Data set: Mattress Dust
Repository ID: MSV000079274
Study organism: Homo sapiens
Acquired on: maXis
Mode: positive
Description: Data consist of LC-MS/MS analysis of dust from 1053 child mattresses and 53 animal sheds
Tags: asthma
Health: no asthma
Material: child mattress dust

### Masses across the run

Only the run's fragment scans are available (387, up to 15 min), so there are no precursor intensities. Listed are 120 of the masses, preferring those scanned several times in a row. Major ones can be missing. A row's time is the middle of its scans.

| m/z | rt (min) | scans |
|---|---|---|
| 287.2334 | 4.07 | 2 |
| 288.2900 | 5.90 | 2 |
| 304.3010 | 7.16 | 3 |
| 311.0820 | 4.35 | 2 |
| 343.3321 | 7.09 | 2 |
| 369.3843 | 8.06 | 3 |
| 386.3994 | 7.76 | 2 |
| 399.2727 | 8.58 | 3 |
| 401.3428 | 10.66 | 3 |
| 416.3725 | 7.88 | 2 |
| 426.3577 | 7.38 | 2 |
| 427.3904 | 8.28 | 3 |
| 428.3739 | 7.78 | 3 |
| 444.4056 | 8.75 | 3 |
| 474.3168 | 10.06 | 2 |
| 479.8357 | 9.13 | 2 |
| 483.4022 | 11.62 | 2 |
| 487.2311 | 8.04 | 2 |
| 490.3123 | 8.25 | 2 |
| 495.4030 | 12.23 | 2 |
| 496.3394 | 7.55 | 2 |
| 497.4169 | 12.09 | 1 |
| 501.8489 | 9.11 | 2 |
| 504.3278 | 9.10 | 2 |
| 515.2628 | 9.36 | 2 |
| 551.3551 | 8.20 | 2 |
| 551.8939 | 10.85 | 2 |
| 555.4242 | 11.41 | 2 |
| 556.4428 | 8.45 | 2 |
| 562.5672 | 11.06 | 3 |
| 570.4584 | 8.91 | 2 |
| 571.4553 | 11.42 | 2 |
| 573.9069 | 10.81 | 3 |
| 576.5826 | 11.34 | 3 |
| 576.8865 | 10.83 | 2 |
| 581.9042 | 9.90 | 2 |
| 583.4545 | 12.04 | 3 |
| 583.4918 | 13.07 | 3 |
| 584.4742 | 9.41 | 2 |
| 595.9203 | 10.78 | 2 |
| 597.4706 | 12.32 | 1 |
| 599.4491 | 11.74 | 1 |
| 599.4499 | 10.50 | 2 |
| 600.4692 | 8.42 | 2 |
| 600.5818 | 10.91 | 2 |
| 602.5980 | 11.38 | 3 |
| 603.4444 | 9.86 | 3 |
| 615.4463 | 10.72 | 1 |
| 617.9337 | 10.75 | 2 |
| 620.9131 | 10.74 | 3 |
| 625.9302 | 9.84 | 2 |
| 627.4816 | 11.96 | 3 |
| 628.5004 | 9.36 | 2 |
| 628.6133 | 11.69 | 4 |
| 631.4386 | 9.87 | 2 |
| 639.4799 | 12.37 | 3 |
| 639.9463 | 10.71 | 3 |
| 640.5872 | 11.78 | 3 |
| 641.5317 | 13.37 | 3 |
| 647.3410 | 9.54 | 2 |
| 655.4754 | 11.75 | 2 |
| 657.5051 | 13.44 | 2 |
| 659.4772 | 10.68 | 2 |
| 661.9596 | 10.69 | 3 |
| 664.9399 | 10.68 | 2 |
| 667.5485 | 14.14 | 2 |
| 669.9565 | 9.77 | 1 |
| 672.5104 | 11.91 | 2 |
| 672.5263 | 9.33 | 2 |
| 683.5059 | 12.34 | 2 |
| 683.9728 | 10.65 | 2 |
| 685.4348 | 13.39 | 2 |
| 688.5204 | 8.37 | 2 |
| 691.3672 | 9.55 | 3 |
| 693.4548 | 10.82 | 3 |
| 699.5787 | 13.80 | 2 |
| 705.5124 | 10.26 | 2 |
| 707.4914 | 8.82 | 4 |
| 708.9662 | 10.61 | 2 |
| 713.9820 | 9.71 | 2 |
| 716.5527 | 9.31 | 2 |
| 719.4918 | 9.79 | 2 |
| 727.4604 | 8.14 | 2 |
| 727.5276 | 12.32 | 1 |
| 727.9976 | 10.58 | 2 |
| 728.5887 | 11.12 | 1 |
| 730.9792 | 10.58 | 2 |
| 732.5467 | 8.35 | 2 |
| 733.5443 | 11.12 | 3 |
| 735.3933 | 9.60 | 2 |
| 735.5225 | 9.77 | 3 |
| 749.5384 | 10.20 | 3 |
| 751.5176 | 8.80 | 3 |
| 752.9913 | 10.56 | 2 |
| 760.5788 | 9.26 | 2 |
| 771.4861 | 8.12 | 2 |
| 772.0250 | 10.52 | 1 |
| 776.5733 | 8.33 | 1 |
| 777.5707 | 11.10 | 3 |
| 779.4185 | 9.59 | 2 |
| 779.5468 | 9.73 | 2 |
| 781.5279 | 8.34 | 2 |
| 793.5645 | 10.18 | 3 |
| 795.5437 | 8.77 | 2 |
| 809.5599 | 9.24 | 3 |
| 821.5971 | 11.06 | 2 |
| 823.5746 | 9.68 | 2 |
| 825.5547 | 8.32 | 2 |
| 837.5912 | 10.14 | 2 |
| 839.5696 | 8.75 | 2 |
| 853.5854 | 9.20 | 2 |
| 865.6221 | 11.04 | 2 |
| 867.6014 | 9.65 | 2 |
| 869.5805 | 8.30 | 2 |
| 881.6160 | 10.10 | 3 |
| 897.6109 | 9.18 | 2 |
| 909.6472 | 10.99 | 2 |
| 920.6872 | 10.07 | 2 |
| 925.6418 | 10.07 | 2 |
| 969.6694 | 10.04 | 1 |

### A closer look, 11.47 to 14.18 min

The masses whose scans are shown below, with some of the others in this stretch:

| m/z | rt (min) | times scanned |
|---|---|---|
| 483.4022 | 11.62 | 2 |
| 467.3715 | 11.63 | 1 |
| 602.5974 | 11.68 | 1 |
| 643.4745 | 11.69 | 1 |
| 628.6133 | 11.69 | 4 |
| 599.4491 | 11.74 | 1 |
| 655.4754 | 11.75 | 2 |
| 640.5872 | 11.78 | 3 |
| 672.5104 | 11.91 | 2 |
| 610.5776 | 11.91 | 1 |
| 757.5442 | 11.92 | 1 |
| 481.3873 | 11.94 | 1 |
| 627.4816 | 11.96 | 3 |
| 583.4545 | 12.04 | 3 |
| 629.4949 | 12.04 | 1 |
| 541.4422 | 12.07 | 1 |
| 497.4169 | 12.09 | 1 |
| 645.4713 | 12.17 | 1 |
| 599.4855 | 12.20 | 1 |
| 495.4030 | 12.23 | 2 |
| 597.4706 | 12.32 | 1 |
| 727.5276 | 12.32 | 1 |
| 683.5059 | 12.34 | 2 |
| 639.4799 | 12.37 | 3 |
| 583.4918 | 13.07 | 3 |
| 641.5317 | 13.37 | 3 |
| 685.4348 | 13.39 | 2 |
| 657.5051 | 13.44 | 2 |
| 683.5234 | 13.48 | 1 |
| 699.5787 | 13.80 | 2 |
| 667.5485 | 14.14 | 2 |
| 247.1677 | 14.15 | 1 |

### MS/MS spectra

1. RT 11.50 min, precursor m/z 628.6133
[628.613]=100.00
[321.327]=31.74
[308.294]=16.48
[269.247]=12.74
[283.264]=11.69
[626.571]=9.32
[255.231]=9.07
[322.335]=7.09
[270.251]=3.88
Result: Tentatively CCCCCCCCC=CCCCCCCCC(=O)NCC[N+]1(C)CCN=C1CCCCCCCC=CCCCCCCCC or a related isomer (C41H78N3O, [M]+).
Annotated peaks: 308.294 C20H38NO+; 321.327 C21H41N2+; 628.613 precursor

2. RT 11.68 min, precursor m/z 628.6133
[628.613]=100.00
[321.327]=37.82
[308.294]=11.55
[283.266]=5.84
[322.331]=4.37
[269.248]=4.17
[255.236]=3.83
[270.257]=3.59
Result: Tentatively CCCCCCCCC=CCCCCCCCC(=O)NCC[N+]1(C)CCN=C1CCCCCCCC=CCCCCCCCC or a related isomer (C41H78N3O, [M]+).
Annotated peaks: 270.257 C15H32N3O+; 308.294 C20H38NO+; 321.327 C21H41N2+; 628.613 precursor

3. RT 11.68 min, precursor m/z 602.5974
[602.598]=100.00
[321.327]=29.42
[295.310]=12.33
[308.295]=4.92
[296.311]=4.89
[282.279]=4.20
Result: Ion formula probably C39H76N3O+.
Candidates for C39H75N3O [M+H]+, with the chance of each: CCCCCCCCC=CCCCCCCCC(=O)NC(C)N1CCN=C1CCCCCCCCCCCCCCCC (in silico), p=19%; not listed, p=81%
Annotated peaks: 282.279 C18H36NO+; 295.310 C19H39N2+; 308.295 C20H38NO+; 321.327 C21H41N2+; 602.598 precursor

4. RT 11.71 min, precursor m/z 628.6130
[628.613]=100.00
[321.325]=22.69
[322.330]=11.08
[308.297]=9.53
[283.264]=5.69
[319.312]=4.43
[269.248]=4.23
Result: [M]+ of C41H78N3O; probably CCCCCCCCC=CCCCCCCCC(=O)NCC[N+]1(C)CCN=C1CCCCCCCC=CCCCCCCCC or a near isomer.
Annotated peaks: 308.297 C20H38NO+; 319.312 C21H39N2+; 321.325 C21H41N2+; 628.613 precursor

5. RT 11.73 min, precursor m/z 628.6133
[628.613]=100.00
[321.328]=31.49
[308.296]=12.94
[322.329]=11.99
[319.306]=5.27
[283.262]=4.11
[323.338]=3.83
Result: [M]+ of C41H78N3O; probably CCCCCCCCC=CCCCCCCCC(=O)NCC[N+]1(C)CCN=C1CCCCCCCC=CCCCCCCCC or a near isomer. Likely class: Fatty Acyls.
Annotated peaks: 308.296 C20H38NO+; 321.328 C21H41N2+; 628.613 precursor

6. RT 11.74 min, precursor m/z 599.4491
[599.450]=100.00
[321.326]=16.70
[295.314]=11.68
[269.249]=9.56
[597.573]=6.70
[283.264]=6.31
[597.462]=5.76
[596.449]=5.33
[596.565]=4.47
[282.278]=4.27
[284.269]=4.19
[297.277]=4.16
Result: Ion formula probably C32H64NaO8+. This ion alone may not settle the call.

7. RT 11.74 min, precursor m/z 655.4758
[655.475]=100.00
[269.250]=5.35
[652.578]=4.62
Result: Ion formula probably C37H67O9+.
Annotated peaks: 269.250 C17H33O2+; 655.475 precursor

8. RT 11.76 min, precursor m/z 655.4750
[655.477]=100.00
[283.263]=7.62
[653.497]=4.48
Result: Ion formula probably C37H67O9+.
Annotated peaks: 283.263 C18H35O2+; 655.477 precursor

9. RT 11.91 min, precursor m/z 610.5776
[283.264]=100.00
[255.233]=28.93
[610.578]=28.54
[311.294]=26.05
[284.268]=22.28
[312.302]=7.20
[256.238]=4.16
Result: Ion formula probably C38H76NO4+.
Candidates for C38H76NO4 [M]+, with the chance of each: bis(2-hexadecanoyloxyethyl)-dimethylazanium, CCCCCCCCCCCCCCCC(=O)OCC[N+](C)(C)CCOC(=O)CCCCCCCCCCCCCCC, p=36%; not listed, p=64%
Annotated peaks: 255.233 C16H31O2+; 283.264 C18H35O2+; 311.294 C20H39O2+; 610.578 precursor

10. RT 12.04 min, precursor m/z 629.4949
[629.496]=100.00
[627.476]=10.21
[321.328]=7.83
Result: Ion formula probably C38H70KO4+. This ion alone may not settle the call.

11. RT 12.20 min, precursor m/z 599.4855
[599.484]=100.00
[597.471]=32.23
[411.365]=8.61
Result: Ion formula probably C35H67O7+.

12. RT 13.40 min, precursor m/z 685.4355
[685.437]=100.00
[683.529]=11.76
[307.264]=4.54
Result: Composition C42H63NaO4P+; not identified further. This ion alone may not settle the call.

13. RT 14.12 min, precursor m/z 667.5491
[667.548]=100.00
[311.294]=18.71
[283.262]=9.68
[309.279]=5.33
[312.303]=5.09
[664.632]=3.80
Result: Tentative formulas, best first: C40H75O7+ 0.29. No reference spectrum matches.

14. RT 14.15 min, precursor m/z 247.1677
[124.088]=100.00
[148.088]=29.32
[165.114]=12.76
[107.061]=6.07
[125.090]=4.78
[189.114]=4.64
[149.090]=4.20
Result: Ion formula probably C12H19N6+.
Annotated peaks: 107.061 C6H7N2+ loss of C6H12N4; 124.088 C6H10N3+ loss of C6H9N3; 148.088 C8H10N3+ loss of C4H9N3; 165.114 C8H13N4+ loss of C4H6N2; 189.114 C10H13N4+ loss of C2H6N2

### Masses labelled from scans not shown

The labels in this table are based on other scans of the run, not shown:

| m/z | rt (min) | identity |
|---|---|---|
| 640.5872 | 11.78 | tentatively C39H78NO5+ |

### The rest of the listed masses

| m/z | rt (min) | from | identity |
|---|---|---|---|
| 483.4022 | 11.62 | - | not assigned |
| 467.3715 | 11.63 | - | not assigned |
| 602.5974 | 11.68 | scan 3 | tentatively C39H76N3O+ |
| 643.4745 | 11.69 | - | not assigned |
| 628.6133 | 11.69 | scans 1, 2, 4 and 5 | likely CCCCCCCCC=CCCCCCCCC(=O)NCC[N+]1(C)CCN=C1CCCCCCCC=CCCCCCCCC or an isomer, C41H78N3O [M]+, usually a lab contaminant |
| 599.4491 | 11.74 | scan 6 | tentatively C32H64NaO8+ |
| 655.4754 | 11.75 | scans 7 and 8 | tentatively C37H67O9+ |
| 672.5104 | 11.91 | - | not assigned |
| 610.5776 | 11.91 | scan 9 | tentatively C38H76NO4+ |
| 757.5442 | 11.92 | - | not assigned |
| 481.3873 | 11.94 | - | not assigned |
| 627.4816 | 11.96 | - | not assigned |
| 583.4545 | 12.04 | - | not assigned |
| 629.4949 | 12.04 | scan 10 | tentatively C38H70KO4+ |
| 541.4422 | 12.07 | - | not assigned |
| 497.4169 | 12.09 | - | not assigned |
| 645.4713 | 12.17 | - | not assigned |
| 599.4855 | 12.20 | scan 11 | tentatively C35H67O7+ |
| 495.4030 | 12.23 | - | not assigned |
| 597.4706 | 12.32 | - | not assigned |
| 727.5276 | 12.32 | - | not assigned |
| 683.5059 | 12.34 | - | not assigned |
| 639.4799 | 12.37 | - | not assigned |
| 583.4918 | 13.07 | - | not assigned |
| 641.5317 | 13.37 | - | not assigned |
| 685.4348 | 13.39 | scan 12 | probably C42H63NaO4P+ |
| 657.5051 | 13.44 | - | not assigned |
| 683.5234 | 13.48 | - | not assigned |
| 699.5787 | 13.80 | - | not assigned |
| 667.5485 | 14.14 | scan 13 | not assigned |
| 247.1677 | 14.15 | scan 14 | tentatively C12H19N6+ |